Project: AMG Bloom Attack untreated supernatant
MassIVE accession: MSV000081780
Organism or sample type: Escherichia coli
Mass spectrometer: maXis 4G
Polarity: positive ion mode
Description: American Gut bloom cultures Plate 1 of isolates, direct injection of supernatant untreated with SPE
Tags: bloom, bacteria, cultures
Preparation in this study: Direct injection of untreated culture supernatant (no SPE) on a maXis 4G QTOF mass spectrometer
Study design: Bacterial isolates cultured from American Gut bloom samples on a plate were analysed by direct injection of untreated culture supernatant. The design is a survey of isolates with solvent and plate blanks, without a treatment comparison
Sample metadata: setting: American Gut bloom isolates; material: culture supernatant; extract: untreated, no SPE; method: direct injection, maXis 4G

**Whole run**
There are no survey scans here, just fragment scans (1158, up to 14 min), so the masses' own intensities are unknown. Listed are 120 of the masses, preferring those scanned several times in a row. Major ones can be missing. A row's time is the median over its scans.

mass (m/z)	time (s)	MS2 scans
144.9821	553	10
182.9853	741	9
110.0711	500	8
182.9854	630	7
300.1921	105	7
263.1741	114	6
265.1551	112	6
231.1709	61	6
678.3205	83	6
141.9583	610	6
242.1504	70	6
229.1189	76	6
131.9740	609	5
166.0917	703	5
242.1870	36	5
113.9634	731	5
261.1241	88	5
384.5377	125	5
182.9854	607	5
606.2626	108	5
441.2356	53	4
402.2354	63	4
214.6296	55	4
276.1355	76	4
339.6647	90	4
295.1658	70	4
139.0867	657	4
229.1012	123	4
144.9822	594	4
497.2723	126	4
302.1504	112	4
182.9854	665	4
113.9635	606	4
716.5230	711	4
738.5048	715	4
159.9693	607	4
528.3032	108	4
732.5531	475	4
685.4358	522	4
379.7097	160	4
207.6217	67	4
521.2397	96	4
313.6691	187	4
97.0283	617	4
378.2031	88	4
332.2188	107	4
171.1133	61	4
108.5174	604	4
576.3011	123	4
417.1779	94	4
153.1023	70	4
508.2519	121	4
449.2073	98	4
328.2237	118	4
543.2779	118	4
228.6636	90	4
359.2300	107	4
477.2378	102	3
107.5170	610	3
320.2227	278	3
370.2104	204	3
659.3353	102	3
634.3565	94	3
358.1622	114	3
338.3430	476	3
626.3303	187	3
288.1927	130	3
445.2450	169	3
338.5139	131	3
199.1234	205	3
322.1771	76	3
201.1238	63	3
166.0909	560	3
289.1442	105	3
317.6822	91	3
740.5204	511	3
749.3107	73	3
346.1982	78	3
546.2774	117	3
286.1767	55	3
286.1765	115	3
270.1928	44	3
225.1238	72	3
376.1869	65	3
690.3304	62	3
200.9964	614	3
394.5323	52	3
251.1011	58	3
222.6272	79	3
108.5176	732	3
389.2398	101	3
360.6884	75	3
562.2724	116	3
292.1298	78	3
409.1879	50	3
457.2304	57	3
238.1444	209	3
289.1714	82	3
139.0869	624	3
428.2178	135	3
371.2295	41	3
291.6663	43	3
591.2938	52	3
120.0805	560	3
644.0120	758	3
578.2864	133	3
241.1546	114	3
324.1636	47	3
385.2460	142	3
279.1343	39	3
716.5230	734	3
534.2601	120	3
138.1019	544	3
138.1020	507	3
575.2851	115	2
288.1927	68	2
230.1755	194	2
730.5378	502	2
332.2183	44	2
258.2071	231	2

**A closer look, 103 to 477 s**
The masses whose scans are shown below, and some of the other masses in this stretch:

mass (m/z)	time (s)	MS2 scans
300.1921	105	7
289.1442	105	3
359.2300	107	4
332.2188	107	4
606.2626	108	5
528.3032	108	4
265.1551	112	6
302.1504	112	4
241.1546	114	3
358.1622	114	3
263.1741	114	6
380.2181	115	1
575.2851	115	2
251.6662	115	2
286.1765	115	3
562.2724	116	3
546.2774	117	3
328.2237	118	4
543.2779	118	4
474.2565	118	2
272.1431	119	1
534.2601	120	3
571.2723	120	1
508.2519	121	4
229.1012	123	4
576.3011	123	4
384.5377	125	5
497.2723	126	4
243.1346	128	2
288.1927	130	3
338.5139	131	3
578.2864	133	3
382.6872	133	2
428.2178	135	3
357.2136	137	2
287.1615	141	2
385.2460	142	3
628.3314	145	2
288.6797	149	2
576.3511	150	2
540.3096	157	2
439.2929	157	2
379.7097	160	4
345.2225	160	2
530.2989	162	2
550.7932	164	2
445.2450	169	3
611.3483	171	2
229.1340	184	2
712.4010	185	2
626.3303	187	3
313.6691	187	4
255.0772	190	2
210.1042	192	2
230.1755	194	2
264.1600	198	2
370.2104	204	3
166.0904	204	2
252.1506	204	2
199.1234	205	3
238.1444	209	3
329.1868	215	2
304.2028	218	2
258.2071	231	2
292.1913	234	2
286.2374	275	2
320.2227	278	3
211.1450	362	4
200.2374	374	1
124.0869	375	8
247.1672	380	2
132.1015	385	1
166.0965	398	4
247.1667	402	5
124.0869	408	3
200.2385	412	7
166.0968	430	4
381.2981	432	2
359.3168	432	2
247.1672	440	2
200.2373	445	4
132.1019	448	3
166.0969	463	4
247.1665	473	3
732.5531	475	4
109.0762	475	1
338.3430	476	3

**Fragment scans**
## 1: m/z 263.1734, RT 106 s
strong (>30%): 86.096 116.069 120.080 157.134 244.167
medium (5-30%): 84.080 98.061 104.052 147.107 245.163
Neutral losses: H2O to 245.163. Fragments with one fitting formula: 120.080 C8H10N+, 98.061 C5H8NO+, 86.096 C5H12N+, 84.080 C5H10N+. Formula: undetermined. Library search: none.

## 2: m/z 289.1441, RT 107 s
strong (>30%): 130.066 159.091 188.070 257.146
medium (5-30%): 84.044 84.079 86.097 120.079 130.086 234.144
Fragments with one fitting formula: 130.066 C9H8N+, 86.097 C5H12N+, 84.044 C4H6NO+. Formula: undetermined. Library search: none.

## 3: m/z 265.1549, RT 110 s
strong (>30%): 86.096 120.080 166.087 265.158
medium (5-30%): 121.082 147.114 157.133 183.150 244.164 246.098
Likely formula C14H20N2O3 ([M+H]+, ion C14H21N2O3+). This scan alone may not settle the call.

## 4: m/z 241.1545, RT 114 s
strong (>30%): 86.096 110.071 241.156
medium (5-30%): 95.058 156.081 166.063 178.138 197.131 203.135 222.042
Likely formula C12H20N2O3 ([M+H]+, ion C12H21N2O3+). This scan alone may not settle the call.

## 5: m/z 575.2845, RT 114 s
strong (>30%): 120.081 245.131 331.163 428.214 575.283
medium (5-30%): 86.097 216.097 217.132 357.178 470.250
Assigned product ions: 470.250 C22H36N3O8+, 428.214 C18H30N5O7+, 357.178 C15H25N4O6+, 216.097 C8H14N3O4+, 120.081 C8H10N+, 86.097 C5H12N+. Tentatively NC(=O)CCC(NC(=O)C1CCCN1C(=O)C1CCCN1C(=O)C(N)Cc1ccccc1)C(=O)NC(CO)C(=O)O or a related isomer (C27H38N6O8, [M+H]+). Class: Polypeptides.

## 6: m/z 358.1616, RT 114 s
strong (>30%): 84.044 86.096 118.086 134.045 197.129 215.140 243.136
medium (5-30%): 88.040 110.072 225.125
Peaks explained: 197.129 C10H17N2O2+, 134.045 C4H8NO4+, 86.096 C5H12N+. Tentative composition C15H24N3O7+.

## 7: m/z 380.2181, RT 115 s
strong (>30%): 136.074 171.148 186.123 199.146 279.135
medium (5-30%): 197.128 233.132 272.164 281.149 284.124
Formula: undetermined. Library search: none.

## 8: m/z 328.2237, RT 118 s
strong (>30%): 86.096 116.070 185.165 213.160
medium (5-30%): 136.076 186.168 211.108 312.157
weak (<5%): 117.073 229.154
Assigned product ions: 213.160 C11H21N2O2+, 185.165 C10H21N2O+, 116.070 C5H10NO2+, 86.096 C5H12N+. Likely formula C16H29N3O4 ([M+H]+, ion C16H30N3O4+). Class: Carboxylic acids and derivatives.
Candidates for C16H29N3O4 [M+H]+, with the chance of each:
  Ile-Val-Pro, CCC(C)C(N)C(=O)NC(C(=O)N1CCCC1C(=O)O)C(C)C: 10%
  Val-Ile-Pro, CCC(C)C(NC(=O)C(N)C(C)C)C(=O)N1CCCC1C(=O)O: 8%
  Leu-Val-Pro, CC(C)CC(N)C(=O)NC(C(=O)N1CCCC1C(=O)O)C(C)C: 6%
  Val-Leu-Pro, CC(C)CC(NC(=O)C(N)C(C)C)C(=O)N1CCCC1C(=O)O: 4%
  not listed: 72%

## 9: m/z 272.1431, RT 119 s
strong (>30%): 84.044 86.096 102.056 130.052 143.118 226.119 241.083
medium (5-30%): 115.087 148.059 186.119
Fragments with one fitting formula: 115.087 C5H11N2O+, 86.096 C5H12N+, 84.044 C4H6NO+. Ranked ion formulas (unconfirmed): C12H22N3O2S+, score 0.16. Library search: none.

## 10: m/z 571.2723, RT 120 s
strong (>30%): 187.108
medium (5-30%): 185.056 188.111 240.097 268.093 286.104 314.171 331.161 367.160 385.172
Likely formula C24H38N6O10 ([M+H]+, ion C24H39N6O10+). This scan alone may not settle the call.

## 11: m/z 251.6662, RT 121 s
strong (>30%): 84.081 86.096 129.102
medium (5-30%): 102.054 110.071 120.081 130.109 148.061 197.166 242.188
Formula: undetermined. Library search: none.

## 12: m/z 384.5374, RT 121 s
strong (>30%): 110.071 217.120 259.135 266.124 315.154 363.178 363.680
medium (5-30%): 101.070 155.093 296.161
Fragments with one fitting formula: 155.093 C6H11N4O+, 101.070 C4H9N2O+. Formula: undetermined. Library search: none.

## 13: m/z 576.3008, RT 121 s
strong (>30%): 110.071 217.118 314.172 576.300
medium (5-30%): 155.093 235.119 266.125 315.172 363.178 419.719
Fragments with one fitting formula: 110.071 C5H8N3+. Formula: undetermined. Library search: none.

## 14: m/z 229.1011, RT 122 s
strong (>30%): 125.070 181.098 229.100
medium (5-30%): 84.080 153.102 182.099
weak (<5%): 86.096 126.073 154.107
Neutral losses: CH4S to 181.098. Assigned ions: 181.098 C9H13N2O2+, 153.102 C8H13N2O+, 125.070 C6H9N2O+, 84.080 C5H10N+. Tentatively cyclo(methionylpropyl), CSCCC1NC(=O)C2CCCN2C1=O or a related isomer (C10H16N2O2S, [M+H]+).

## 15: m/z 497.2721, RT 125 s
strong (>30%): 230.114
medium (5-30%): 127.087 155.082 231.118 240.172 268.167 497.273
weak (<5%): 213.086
Assigned product ions: 230.114 C9H16N3O4+, 155.082 C7H11N2O2+, 127.087 C6H11N2O+. Tentatively CCC(C)C(NC(=O)C1CCCN1C(=O)CN)C(=O)N1CCCC1C(=O)NC(CC(N)=O)C(=O)O or a related isomer (C22H36N6O7, [M+H]+). Class: Polypeptides.

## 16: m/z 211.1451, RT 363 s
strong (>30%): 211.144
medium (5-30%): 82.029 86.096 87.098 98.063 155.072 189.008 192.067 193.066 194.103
The ion is C11H19N2O2+. This scan alone may not settle the call.

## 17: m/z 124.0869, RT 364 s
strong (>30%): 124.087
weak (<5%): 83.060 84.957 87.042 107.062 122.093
The ion is C6H10N3+.

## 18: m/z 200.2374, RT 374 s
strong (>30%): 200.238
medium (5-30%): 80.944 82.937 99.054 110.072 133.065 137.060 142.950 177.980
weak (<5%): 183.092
Tentative composition C13H30N+.

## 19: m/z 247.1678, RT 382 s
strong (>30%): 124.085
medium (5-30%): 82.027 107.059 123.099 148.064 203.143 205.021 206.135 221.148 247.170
Tentative composition C12H19N6+. This scan alone may not settle the call. Some main peaks are unassigned, so the spectrum may be mixed.

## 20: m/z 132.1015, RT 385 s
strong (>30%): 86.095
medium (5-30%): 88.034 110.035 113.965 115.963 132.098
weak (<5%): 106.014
Neutral losses: CH2O2 to 86.095. Tentative composition C6H14NO2+. This scan alone may not settle the call.

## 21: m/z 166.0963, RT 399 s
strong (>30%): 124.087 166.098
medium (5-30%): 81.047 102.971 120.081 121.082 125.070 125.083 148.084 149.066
Fragments with one fitting formula: 120.081 C8H10N+. Ranked ion formulas (unconfirmed): C6H13N3NaO+, score 0.11. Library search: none.

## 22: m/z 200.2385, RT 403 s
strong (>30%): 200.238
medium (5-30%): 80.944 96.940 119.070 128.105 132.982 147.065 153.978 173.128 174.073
Tentative composition C13H30N+. This scan alone may not settle the call.

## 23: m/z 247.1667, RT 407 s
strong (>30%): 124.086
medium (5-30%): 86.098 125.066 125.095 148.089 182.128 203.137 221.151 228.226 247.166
The ion is C12H19N6+. This scan alone may not settle the call.

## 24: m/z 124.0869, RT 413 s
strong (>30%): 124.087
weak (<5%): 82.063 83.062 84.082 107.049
The ion is C6H10N3+. This scan alone may not settle the call.

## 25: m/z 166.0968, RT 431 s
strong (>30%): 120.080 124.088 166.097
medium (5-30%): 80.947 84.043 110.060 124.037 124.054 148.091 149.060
Tentative composition C8H12N3O+. This scan alone may not settle the call.

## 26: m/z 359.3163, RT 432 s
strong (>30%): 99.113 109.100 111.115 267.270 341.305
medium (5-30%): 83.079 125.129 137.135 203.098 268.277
Neutral losses: H2O to 341.305. Assigned product ions: 341.305 C21H41O3+, 267.270 C18H35O+, 109.100 C8H13+. Likely formula C21H42O4 ([M+H]+, ion C21H43O4+).

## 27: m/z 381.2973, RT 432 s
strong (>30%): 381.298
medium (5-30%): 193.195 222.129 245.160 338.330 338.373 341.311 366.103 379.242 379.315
Comes out with scan 26, and together they fit one molecule, C21H42O4, as [M+H]+ there and [M+Na]+ here. So this ion is probably C21H42NaO4+.

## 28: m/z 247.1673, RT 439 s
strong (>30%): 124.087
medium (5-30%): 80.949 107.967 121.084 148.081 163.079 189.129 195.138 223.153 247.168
The ion is C12H19N6+. This scan alone may not settle the call.

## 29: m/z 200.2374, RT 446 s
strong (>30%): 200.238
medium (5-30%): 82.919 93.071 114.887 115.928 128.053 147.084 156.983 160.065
Tentative composition C13H30N+.

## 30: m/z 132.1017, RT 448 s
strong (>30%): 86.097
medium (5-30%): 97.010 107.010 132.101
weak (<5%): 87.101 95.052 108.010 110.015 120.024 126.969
Neutral losses: CH2O2 to 86.097. Tentatively Leucine, CC(C)CC(N)C(=O)O or a related isomer (C6H13NO2, [M+H]+). Class: Carboxylic acids and derivatives.

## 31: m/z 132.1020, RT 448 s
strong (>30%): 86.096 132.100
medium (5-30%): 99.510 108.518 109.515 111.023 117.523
Neutral losses: CH2O2 to 86.096. Likely formula C6H13NO2 ([M+H]+, ion C6H14NO2+). Class: Carboxylic acids and derivatives.
Candidates for C6H13NO2 [M+H]+, with the chance of each:
  Leucine, CC(C)CC(N)C(=O)O: 49%
  Isoleucine, CCC(C)C(N)C(=O)O: 5%
  not listed: 46%

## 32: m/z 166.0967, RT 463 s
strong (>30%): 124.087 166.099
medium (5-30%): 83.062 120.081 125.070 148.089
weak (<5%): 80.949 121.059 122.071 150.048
Neutral losses: C2H2O to 124.087. Fragments with one fitting formula: 122.071 C6H8N3+, 120.081 C8H10N+. Formula: undetermined. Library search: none.

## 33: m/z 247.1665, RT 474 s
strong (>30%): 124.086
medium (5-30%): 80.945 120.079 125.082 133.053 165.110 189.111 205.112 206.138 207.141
The ion is C12H19N6+. This scan alone may not settle the call.

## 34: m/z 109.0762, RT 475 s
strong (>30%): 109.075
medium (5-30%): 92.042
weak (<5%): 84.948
Tentative composition C6H9N2+. This scan alone may not settle the call.

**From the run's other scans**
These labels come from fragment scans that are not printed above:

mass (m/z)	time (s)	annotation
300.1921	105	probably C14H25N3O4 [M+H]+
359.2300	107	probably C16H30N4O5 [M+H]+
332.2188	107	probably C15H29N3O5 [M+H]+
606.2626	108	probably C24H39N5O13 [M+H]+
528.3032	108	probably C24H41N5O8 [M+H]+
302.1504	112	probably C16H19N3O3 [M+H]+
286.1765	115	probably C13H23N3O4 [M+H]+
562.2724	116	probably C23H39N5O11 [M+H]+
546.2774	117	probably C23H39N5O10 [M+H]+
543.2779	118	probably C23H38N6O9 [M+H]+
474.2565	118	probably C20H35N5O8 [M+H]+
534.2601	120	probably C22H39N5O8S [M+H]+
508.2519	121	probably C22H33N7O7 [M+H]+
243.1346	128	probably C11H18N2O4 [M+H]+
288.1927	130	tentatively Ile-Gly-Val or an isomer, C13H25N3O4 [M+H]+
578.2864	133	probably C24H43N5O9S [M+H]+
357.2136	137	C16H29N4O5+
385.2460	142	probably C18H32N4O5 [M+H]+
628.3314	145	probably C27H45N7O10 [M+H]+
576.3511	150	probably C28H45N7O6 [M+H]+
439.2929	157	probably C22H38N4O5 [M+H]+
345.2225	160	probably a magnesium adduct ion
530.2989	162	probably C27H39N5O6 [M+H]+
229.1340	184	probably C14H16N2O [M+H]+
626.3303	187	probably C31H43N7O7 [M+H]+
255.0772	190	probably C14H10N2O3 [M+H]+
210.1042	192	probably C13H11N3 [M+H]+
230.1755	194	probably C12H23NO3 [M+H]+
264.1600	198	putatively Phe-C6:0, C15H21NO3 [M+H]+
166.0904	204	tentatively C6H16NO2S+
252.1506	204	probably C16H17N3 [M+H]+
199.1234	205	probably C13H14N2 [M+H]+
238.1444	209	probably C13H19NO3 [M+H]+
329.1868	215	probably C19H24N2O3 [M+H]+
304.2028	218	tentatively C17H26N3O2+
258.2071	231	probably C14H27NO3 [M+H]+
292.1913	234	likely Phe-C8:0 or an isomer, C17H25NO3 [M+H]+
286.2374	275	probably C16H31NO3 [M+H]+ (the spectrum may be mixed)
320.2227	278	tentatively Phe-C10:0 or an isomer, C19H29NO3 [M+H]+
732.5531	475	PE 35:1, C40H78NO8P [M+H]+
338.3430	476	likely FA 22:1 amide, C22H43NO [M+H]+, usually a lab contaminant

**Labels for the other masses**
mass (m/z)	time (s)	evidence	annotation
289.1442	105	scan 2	no label
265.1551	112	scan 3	probably C14H20N2O3 [M+H]+
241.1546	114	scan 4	probably C12H20N2O3 [M+H]+
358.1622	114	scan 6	tentatively C15H24N3O7+
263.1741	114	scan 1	no label
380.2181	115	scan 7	no label
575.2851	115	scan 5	tentatively NC(=O)CCC(NC(=O)C1CCCN1C(=O)C1CCCN1C(=O)C(N)Cc1ccccc1)C(=O)NC(CO)C(=O)O or an isomer, C27H38N6O8 [M+H]+
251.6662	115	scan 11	no label
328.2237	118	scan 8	probably C16H29N3O4 [M+H]+
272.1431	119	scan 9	no label
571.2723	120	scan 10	probably C24H38N6O10 [M+H]+
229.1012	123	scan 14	tentatively cyclo(methionylpropyl) or an isomer, C10H16N2O2S [M+H]+
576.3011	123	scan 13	no label
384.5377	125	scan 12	no label
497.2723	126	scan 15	tentatively CCC(C)C(NC(=O)C1CCCN1C(=O)CN)C(=O)N1CCCC1C(=O)NC(CC(N)=O)C(=O)O or an isomer, C22H36N6O7 [M+H]+
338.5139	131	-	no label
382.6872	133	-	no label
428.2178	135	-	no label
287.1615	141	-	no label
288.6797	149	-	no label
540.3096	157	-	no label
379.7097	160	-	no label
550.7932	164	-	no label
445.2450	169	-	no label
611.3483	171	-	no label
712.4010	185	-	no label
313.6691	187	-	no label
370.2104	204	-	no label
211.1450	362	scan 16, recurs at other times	probably C11H19N2O2+ (perhaps background, or a peak's tail)
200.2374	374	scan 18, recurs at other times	tentatively C13H30N+ (perhaps background, or a peak's tail)
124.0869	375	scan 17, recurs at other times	probably C6H10N3+ (perhaps background, or a peak's tail)
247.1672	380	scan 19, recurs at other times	tentatively C12H19N6+ (the spectrum may be mixed) (perhaps background, or a peak's tail)
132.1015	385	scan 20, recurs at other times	tentatively C6H14NO2+ (perhaps background, or a peak's tail)
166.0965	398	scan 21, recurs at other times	no label (perhaps background, or a peak's tail)
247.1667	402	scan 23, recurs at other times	probably C12H19N6+ (perhaps background, or a peak's tail)
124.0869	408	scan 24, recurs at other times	probably C6H10N3+ (perhaps background, or a peak's tail)
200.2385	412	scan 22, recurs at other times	tentatively C13H30N+ (perhaps background, or a peak's tail)
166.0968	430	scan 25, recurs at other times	tentatively C8H12N3O+ (perhaps background, or a peak's tail)
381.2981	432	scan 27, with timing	probably [M+Na]+ of the molecule that gives 359.3168 (C21H42O4)
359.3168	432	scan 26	probably C21H42O4 [M+H]+
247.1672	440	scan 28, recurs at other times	probably C12H19N6+ (perhaps background, or a peak's tail)
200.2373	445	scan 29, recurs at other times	tentatively C13H30N+ (perhaps background, or a peak's tail)
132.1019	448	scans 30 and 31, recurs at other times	tentatively Leucine or an isomer, C6H13NO2 [M+H]+ (perhaps background, or a peak's tail)
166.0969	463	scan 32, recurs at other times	no label (perhaps background, or a peak's tail)
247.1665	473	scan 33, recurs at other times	probably C12H19N6+ (perhaps background, or a peak's tail)
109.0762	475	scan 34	tentatively C6H9N2+

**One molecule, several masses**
- At 432 s, 2 masses probably come from one molecule, C21H42O4: 359.3168 [M+H]+ and 381.2981 [M+Na]+.